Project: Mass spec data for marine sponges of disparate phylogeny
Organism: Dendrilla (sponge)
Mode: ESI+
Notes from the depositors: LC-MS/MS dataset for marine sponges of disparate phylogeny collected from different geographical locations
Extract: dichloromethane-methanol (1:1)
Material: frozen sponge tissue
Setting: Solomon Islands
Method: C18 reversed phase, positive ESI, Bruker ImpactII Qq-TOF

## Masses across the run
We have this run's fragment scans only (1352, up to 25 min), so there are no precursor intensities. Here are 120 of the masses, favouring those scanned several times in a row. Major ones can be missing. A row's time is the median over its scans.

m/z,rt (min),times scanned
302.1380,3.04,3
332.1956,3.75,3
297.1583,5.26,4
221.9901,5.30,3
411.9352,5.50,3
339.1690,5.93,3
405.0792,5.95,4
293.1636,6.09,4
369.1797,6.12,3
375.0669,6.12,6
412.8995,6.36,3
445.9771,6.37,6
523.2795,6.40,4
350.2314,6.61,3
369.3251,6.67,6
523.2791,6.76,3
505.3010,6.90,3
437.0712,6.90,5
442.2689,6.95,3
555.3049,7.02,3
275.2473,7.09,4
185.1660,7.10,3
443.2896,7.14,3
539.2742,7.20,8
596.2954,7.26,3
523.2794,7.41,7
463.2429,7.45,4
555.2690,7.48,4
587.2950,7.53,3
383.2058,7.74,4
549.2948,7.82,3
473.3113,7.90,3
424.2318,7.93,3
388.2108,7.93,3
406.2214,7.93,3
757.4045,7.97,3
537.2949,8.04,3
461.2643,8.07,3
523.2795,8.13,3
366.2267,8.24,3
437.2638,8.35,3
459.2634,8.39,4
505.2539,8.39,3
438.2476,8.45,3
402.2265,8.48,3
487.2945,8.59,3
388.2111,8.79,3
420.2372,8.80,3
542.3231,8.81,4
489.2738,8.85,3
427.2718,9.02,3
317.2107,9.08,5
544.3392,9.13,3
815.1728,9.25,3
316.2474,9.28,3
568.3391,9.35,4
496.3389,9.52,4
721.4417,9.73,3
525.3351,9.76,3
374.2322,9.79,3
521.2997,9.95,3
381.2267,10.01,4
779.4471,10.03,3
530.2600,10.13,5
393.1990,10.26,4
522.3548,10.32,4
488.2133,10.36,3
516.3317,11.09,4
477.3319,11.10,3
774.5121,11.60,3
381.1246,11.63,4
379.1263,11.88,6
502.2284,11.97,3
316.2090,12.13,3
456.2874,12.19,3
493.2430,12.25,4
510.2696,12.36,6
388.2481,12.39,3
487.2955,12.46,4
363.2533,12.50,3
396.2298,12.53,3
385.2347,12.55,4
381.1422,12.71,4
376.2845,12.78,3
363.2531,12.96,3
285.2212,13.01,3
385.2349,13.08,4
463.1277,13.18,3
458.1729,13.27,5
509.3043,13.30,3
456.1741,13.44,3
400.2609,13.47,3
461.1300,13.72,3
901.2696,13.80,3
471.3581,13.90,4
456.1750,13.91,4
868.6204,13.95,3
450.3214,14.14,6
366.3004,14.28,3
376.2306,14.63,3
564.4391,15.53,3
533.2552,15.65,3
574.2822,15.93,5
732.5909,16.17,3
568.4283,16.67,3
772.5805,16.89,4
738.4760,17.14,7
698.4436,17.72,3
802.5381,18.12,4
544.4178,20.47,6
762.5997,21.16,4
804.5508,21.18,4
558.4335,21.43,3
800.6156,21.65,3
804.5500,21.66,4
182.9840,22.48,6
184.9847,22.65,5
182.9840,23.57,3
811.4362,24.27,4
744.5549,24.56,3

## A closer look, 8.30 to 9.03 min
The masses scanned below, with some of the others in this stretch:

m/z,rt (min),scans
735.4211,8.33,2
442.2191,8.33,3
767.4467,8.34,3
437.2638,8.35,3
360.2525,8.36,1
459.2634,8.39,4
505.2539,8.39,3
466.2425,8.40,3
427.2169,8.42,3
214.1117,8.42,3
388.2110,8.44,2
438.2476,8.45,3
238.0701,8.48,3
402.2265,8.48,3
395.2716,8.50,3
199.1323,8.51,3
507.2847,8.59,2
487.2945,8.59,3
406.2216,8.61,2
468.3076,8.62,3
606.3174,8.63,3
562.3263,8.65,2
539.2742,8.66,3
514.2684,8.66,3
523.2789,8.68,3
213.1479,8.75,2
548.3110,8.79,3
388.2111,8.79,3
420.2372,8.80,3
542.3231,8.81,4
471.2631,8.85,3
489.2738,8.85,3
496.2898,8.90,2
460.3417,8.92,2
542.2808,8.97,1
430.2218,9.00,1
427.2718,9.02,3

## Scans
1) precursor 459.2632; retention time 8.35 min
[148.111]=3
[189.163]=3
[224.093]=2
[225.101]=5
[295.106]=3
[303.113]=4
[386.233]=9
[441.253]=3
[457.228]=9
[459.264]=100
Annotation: Ion formula probably C29H35N2O3+. A better scan would help confirm this. Estimated probability 0.86.
Peak assignments: 459.264 = precursor; 441.253 = C29H33N2O2+ loss of H2O; 303.113 = C19H15N2O2+; 295.106 = C17H15N2O3+; 225.101 = C14H13N2O+; 189.163 = C14H21+; 148.111 = C10H14N+

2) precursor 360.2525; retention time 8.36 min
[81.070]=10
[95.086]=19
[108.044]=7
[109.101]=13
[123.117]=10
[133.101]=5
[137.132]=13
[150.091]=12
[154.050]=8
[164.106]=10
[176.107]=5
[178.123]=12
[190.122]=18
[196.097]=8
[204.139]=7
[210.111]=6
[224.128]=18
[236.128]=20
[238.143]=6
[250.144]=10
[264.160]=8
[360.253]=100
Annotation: Ion formula probably C22H34NO3+. Estimated probability 0.79.
Peak assignments: 360.253 = precursor; 264.160 = C15H22NO3+ loss of C7H12; 250.144 = C14H20NO3+; 238.143 = C13H20NO3+; 236.128 = C13H18NO3+; 224.128 = C12H18NO3+; 210.111 = C11H16NO3+; 204.139 = C13H18NO+; 196.097 = C10H14NO3+; 190.122 = C12H16NO+; 178.123 = C11H16NO+; 176.107 = C11H14NO+; 164.106 = C10H14NO+; 154.050 = C7H8NO3+; 150.091 = C9H12NO+; 137.132 = C10H17+; 133.101 = C10H13+; 123.117 = C9H15+; 109.101 = C8H13+; 108.044 = C6H6NO+; 95.086 = C7H11+; 81.070 = C6H9+

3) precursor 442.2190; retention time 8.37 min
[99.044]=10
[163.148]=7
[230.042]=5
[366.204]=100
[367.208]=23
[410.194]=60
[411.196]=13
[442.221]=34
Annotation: C23H33NNaO6+; most likely C23H33NO6 as [M+Na]+. No structure assigned. Estimated probability 0.91.
Peak assignments: 442.221 = precursor; 410.194 = C22H29NNaO5+ loss of CH4O; 230.042 = C10H9NNaO4+; 163.148 = C12H19+; 99.044 = C5H7O2+

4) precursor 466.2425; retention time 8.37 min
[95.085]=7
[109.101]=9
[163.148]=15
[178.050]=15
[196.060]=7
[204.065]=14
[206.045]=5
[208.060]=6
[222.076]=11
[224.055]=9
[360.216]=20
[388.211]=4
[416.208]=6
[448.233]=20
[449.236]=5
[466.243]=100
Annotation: Ion formula probably C24H36NO8+. Estimated probability 0.76.
Peak assignments: 466.243 = precursor; 448.233 = C24H34NO7+ loss of H2O; 416.208 = C23H30NO6+; 388.211 = C22H30NO5+ loss of C2H6O3; 360.216 = C21H30NO4+; 224.055 = C10H10NO5+; 222.076 = C11H12NO4+; 208.060 = C10H10NO4+; 206.045 = C10H8NO4+; 204.065 = C11H10NO3+; 196.060 = C9H10NO4+; 178.050 = C9H8NO3+; 163.148 = C12H19+; 109.101 = C8H13+; 95.085 = C7H11+

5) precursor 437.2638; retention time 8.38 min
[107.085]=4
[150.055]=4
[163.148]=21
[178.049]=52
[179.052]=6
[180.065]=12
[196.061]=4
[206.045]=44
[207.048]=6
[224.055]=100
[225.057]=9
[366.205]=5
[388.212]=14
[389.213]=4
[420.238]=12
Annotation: Comes out with scan 3, and together they fit one molecule, C23H33NO6, as [M+Na]+ there and [M+NH4]+ here. That would make the ion C23H37N2O6+.
Peak assignments: 420.238 = C23H34NO6+ loss of NH3; 388.212 = C22H30NO5+; 366.205 = C23H28NO3+; 224.055 = C10H10NO5+; 206.045 = C10H8NO4+; 180.065 = C9H10NO3+; 178.049 = C9H8NO3+; 163.148 = C12H19+; 150.055 = C8H8NO2+

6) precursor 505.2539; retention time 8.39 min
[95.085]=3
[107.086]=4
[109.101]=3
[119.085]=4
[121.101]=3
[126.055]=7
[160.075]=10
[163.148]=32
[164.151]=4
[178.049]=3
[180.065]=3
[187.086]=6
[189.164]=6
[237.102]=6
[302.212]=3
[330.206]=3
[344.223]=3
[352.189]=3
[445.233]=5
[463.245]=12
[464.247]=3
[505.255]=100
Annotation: Neutral losses: C2H2O to 463.245, C2H4O2 to 445.233. Low-mass fragments fit 163.148 C12H19+, 121.101 C9H13+, 119.085 C9H11+, 109.101 C8H13+, 107.086 C8H11+, 95.085 C7H11+. Tentative formulas, best first: C26H37N2O8+, score 0.09. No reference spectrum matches.

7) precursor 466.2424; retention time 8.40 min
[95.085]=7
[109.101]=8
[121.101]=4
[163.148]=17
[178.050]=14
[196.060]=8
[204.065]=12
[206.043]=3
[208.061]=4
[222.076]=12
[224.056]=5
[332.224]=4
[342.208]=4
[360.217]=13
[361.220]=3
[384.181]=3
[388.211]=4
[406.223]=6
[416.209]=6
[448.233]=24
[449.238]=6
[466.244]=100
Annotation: Ion formula probably C24H36NO8+. Estimated probability 0.76.
Peak assignments: 466.244 = precursor; 448.233 = C24H34NO7+ loss of H2O; 416.209 = C23H30NO6+; 406.223 = C22H32NO6+ loss of C2H4O2; 388.211 = C22H30NO5+ loss of C2H6O3; 384.181 = C22H26NO5+; 360.217 = C21H30NO4+; 342.208 = C21H28NO3+; 332.224 = C20H30NO3+; 224.056 = C10H10NO5+; 222.076 = C11H12NO4+; 208.061 = C10H10NO4+; 206.043 = C10H8NO4+; 204.065 = C11H10NO3+; 196.060 = C9H10NO4+; 178.050 = C9H8NO3+; 163.148 = C12H19+; 121.101 = C9H13+; 109.101 = C8H13+; 95.085 = C7H11+

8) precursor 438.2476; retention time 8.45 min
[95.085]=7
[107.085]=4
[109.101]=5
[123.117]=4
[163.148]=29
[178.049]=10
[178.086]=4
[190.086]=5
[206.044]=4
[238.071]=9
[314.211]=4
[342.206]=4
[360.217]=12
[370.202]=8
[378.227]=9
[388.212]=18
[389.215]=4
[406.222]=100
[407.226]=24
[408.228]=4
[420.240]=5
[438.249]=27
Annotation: C23H36NO7+; most likely C23H35NO7 as [M+H]+. No structure assigned. Estimated probability 0.85.
Peak assignments: 438.249 = precursor; 420.240 = C23H34NO6+ loss of H2O; 406.222 = C22H32NO6+ loss of CH4O; 388.212 = C22H30NO5+; 378.227 = C21H32NO5+ loss of C2H4O2; 370.202 = C22H28NO4+; 360.217 = C21H30NO4+ loss of C2H6O3; 238.071 = C11H12NO5+; 206.044 = C10H8NO4+; 190.086 = C11H12NO2+; 178.086 = C10H12NO2+; 178.049 = C9H8NO3+; 163.148 = C12H19+; 123.117 = C9H15+; 109.101 = C8H13+; 107.085 = C8H11+; 95.085 = C7H11+

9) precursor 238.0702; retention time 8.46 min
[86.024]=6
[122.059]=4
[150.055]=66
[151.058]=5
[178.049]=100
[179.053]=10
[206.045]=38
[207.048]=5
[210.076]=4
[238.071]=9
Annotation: C11H12NO5+; most likely C11H11NO5 as [M+H]+. No structure assigned. Estimated probability 0.85.
Structure candidates for C11H11NO5 [M+H]+, most likely first: methyl (Z)-3-(3,4-dihydroxyphenyl)-2-formamidoacrylate, COC(=O)C(=Cc1ccc(O)c(O)c1)NC=O, p=0.06; methyl 7-methoxy-3-oxo-4H-1,4-benzoxazine-5-carboxylate, COC(=O)c1cc(OC)cc2c1NC(=O)CO2, p=0.05; other, p=0.89
Peak assignments: 238.071 = precursor; 210.076 = C10H12NO4+ loss of CO; 206.045 = C10H8NO4+ loss of CH4O; 178.049 = C9H8NO3+ loss of C2H4O2; 150.055 = C8H8NO2+ loss of C3H4O3; 122.059 = C7H8NO+; 86.024 = C3H4NO2+

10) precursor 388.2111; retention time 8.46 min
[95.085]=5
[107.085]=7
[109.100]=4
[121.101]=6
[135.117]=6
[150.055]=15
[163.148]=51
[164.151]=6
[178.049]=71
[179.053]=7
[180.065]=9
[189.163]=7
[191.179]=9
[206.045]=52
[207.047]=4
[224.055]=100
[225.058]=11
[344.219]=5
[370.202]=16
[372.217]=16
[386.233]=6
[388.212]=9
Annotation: C22H30NO5+; most likely C22H29NO5 as [M+H]+. No structure assigned. Estimated probability 0.92.
Structure candidates for C22H29NO5 [M+H]+, most likely first: CC1C=CC2(C)CCCCC2(C)C1C(=O)C1C(=O)N2CCC3C(=O)OC1C32O, p=0.49; other, p=0.51
Peak assignments: 388.212 = precursor; 370.202 = C22H28NO4+ loss of H2O; 344.219 = C21H30NO3+ loss of CO2; 224.055 = C10H10NO5+; 206.045 = C10H8NO4+; 191.179 = C14H23+; 189.163 = C14H21+; 180.065 = C9H10NO3+; 178.049 = C9H8NO3+; 163.148 = C12H19+; 150.055 = C8H8NO2+; 135.117 = C10H15+; 121.101 = C9H13+; 107.085 = C8H11+; 95.085 = C7H11+

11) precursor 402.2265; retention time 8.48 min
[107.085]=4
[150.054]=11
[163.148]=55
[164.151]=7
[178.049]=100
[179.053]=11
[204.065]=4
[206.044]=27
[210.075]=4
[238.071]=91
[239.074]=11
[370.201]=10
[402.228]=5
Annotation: Elutes with scan 8, and together they fit one molecule, C23H35NO7, as [M+H]+ there and [M+H-2H2O]+ here. So this ion is probably C23H32NO5+.
Peak assignments: 402.228 = precursor; 370.201 = C22H28NO4+ loss of CH4O; 238.071 = C11H12NO5+; 210.075 = C10H12NO4+; 206.044 = C10H8NO4+; 178.049 = C9H8NO3+; 163.148 = C12H19+; 150.054 = C8H8NO2+

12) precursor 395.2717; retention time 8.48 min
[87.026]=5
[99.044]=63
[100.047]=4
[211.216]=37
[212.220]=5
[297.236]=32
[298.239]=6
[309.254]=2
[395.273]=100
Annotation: Tentative formulas, best first: C22H39N2O2S+, score 0.37. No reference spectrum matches.

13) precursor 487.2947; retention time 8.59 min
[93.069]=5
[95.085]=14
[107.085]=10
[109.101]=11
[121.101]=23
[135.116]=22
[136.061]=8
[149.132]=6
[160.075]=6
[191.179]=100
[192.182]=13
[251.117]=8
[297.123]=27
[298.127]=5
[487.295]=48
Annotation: Low-mass fragments fit 149.132 C11H17+, 135.116 C10H15+, 121.101 C9H13+, 109.101 C8H13+, 107.085 C8H11+, 95.085 C7H11+, 93.069 C7H9+. Formula: undetermined. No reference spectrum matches.

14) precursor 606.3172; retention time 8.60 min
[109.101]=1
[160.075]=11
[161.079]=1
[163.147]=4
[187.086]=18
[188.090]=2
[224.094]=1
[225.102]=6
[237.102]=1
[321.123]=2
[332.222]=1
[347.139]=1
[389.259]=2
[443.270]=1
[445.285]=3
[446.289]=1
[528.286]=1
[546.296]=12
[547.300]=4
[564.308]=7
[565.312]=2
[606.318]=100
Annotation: Neutral losses: C2H2O to 564.308, C2H4O2 to 546.296. Low-mass fragments fit 109.101 C8H13+. Tentative formulas, best first: C34H44N3O7+, score 0.15. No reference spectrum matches.

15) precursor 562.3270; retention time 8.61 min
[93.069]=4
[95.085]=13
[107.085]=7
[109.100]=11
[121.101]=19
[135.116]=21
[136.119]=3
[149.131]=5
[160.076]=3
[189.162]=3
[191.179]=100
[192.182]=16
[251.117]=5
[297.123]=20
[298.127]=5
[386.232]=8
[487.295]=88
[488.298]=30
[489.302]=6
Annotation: Neutral losses: C2H5NO2 to 487.295. Low-mass fragments fit 107.085 C8H11+, 95.085 C7H11+. Formula: undetermined. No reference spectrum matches.

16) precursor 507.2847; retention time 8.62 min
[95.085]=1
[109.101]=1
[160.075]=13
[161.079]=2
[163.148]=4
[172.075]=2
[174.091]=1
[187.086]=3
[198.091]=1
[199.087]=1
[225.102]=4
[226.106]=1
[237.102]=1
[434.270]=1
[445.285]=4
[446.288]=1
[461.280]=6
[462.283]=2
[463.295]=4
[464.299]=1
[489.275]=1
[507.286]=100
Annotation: Ion formula probably C30H39N2O5+. Estimated probability 0.51.
Peak assignments: 507.286 = precursor; 489.275 = C30H37N2O4+ loss of H2O; 463.295 = C29H39N2O3+ loss of CO2; 461.280 = C29H37N2O3+ loss of CH2O2; 445.285 = C29H37N2O2+ loss of CH2O3; 434.270 = C28H36NO3+ loss of C2H3NO2; 237.102 = C15H13N2O+; 225.102 = C14H13N2O+; 199.087 = C12H11N2O+; 198.091 = C13H12NO+; 187.086 = C11H11N2O+; 174.091 = C11H12NO+; 172.075 = C11H10NO+; 163.148 = C12H19+; 160.075 = C10H10NO+; 109.101 = C8H13+; 95.085 = C7H11+

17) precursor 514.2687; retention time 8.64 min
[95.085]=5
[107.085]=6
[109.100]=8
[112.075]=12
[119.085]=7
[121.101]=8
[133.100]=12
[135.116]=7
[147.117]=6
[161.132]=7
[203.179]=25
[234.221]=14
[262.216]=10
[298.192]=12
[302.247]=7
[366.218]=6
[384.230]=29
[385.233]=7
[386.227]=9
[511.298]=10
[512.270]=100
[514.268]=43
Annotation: Low-mass fragments fit 161.132 C12H17+, 147.117 C11H15+. Formula: undetermined. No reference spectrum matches.

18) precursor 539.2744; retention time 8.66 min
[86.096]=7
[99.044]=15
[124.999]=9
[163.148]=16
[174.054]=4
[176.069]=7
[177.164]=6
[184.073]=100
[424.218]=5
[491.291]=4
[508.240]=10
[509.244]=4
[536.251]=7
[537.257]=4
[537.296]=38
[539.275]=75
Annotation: Low-mass fragments fit 163.148 C12H19+, 86.096 C5H12N+. Formula: undetermined. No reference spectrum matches.

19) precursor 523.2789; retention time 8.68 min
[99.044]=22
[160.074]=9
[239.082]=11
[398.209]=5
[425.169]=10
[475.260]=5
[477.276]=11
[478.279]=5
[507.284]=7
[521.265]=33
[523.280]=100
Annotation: Neutral losses: CH2O2 to 477.276. Tentative formulas, best first: C30H39N2O6+, score 0.57. Top candidate: [M+H]+ of C30H38N2O6. Assuming C30H39N2O6+: assigned ions: 477.276 C29H37N2O4+, 475.260 C29H35N2O4+, 425.169 C23H25N2O6+, 398.209 C27H28NO2+, 239.082 C14H11N2O2+, 160.074 C10H10NO+, 99.044 C5H7O2+. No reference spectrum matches.

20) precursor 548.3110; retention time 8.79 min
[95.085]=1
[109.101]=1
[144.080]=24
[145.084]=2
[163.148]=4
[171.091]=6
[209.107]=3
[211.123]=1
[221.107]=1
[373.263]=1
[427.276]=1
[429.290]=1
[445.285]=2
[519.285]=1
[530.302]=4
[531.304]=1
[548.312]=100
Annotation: Ion formula probably C32H42N3O5+. Estimated probability 0.65.
Peak assignments: 548.312 = precursor; 530.302 = C32H40N3O4+ loss of H2O; 519.285 = C31H39N2O5+ loss of CH3N; 445.285 = C29H37N2O2+; 429.290 = C29H37N2O+; 373.263 = C26H33N2+; 221.107 = C15H13N2+; 209.107 = C14H13N2+; 171.091 = C11H11N2+; 163.148 = C12H19+; 144.080 = C10H10N+

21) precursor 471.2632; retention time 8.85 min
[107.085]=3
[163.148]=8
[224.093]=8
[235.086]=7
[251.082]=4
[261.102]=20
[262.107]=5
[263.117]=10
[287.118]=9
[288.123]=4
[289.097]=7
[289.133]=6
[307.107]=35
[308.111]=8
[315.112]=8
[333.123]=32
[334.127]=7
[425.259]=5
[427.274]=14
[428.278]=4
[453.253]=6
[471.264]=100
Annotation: Ion formula probably C30H35N2O3+. Another ion of the same compound would help confirm this. Estimated probability 0.73.
Peak assignments: 471.264 = precursor; 453.253 = C30H33N2O2+ loss of H2O; 427.274 = C29H35N2O+ loss of CO2; 425.259 = C29H33N2O+ loss of CH2O2; 333.123 = C20H17N2O3+; 315.112 = C20H15N2O2+; 307.107 = C18H15N2O3+; 289.133 = C19H17N2O+; 289.097 = C18H13N2O2+; 287.118 = C19H15N2O+; 263.117 = C17H15N2O+; 261.102 = C17H13N2O+; 251.082 = C15H11N2O2+; 235.086 = C15H11N2O+; 163.148 = C12H19+; 107.085 = C8H11+

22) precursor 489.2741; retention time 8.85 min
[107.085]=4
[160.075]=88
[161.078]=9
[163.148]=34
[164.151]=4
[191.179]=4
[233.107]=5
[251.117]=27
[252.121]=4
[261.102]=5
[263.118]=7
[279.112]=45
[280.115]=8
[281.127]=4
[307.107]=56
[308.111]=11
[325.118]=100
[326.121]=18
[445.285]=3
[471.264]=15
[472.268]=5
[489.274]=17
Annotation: Ion formula probably C30H37N2O4+. Estimated probability 0.78.
Peak assignments: 489.274 = precursor; 471.264 = C30H35N2O3+ loss of H2O; 325.118 = C18H17N2O4+; 307.107 = C18H15N2O3+; 281.127 = C17H17N2O2+; 279.112 = C17H15N2O2+; 263.118 = C17H15N2O+; 261.102 = C17H13N2O+; 251.117 = C16H15N2O+; 233.107 = C16H13N2+; 163.148 = C12H19+; 160.075 = C10H10NO+; 107.085 = C8H11+

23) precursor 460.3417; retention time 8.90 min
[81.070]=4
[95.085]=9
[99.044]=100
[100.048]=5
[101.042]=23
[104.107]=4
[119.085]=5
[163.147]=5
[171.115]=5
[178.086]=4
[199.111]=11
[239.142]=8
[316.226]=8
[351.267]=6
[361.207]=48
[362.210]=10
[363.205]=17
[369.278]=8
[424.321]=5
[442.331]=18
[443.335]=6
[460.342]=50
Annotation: Ion formula probably C28H46NO4+. Estimated probability 0.63.
Peak assignments: 460.342 = precursor; 442.331 = C28H44NO3+ loss of H2O; 424.321 = C28H42NO2+ loss of 2 H2O; 369.278 = C25H37O2+ loss of C3H9NO2; 351.267 = C25H35O+; 316.226 = C20H30NO2+; 239.142 = C17H19O+; 199.111 = C14H15O+; 178.086 = C10H12NO2+; 171.115 = C13H15+; 163.147 = C12H19+; 119.085 = C9H11+; 104.107 = C5H14NO+; 99.044 = C5H7O2+; 95.085 = C7H11+; 81.070 = C6H9+

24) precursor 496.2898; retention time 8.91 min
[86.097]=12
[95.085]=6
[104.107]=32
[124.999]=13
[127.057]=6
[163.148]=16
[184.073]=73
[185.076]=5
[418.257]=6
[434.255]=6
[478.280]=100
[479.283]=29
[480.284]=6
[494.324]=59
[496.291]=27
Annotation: Neutral losses: H2O to 478.280. Low-mass fragments fit 163.148 C12H19+, 104.107 C5H14NO+, 86.097 C5H12N+. Possible markers: 104.107 (choline). Formula: undetermined. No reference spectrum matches.

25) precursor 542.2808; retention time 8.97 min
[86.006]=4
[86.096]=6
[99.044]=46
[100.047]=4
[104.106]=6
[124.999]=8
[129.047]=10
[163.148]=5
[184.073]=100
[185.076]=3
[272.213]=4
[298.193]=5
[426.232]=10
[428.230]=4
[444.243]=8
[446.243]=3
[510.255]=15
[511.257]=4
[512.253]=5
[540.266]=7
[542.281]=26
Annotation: Neutral losses: CH4O to 510.255. Low-mass fragments fit 104.106 C5H14NO+, 86.096 C5H12N+. Formula: undetermined. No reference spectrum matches.

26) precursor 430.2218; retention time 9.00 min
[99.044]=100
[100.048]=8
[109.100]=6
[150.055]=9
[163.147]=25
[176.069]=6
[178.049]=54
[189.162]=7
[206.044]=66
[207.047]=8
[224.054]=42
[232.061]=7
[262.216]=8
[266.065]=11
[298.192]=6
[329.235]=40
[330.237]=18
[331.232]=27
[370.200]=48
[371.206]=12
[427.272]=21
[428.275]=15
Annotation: C24H32NO6+; most likely C24H31NO6 as [M+H]+. No structure assigned. Estimated probability 0.85.
Peak assignments: 370.200 = C22H28NO4+ loss of C2H4O2; 266.065 = C12H12NO6+; 262.216 = C17H28NO+; 232.061 = C12H10NO4+; 224.054 = C10H10NO5+; 206.044 = C10H8NO4+; 189.162 = C14H21+; 178.049 = C9H8NO3+; 176.069 = C10H10NO2+; 163.147 = C12H19+; 150.055 = C8H8NO2+; 109.100 = C8H13+; 99.044 = C5H7O2+

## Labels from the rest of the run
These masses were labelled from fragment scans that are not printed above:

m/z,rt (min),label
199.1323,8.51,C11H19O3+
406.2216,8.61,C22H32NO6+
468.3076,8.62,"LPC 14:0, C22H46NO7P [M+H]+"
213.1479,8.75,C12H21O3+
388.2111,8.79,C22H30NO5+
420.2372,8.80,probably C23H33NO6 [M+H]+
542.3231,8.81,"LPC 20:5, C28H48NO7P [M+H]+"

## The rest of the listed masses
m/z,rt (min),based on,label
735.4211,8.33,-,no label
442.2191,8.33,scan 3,probably C23H33NO6 [M+Na]+
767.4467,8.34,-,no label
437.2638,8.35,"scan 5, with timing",probably [M+NH4]+ of the molecule that gives 442.2191 (C23H33NO6)
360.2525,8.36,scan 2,tentatively C22H34NO3+
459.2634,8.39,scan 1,tentatively C29H35N2O3+
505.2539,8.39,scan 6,no label
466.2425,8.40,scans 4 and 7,tentatively C24H36NO8+
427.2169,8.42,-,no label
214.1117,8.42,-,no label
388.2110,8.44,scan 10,probably C22H29NO5 [M+H]+
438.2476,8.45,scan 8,probably C23H35NO7 [M+H]+
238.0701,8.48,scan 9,probably C11H11NO5 [M+H]+
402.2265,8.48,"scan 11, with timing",probably [M+H-2H2O]+ of the molecule that gives 438.2476 (C23H35NO7)
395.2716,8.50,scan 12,no label
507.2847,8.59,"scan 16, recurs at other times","tentatively C30H39N2O5+ (perhaps background, or a peak's tail)"
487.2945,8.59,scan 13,no label
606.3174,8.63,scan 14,no label
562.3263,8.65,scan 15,no label
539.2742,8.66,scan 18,no label
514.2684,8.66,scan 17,no label
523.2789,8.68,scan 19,no label
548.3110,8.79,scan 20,tentatively C32H42N3O5+
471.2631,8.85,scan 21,tentatively C30H35N2O3+
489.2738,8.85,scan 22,tentatively C30H37N2O4+
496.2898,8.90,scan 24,no label
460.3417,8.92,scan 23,tentatively C28H46NO4+
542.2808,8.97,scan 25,no label
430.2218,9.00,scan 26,probably C24H31NO6 [M+H]+
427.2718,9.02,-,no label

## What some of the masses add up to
- At 8.33 min, 2 masses probably come from one molecule, C23H33NO6: 442.2191 [M+Na]+ and 437.2638 [M+NH4]+.
- At 8.45 min, 2 masses probably come from one molecule, C23H35NO7: 438.2476 [M+H]+ and 402.2265 [M+H-2H2O]+.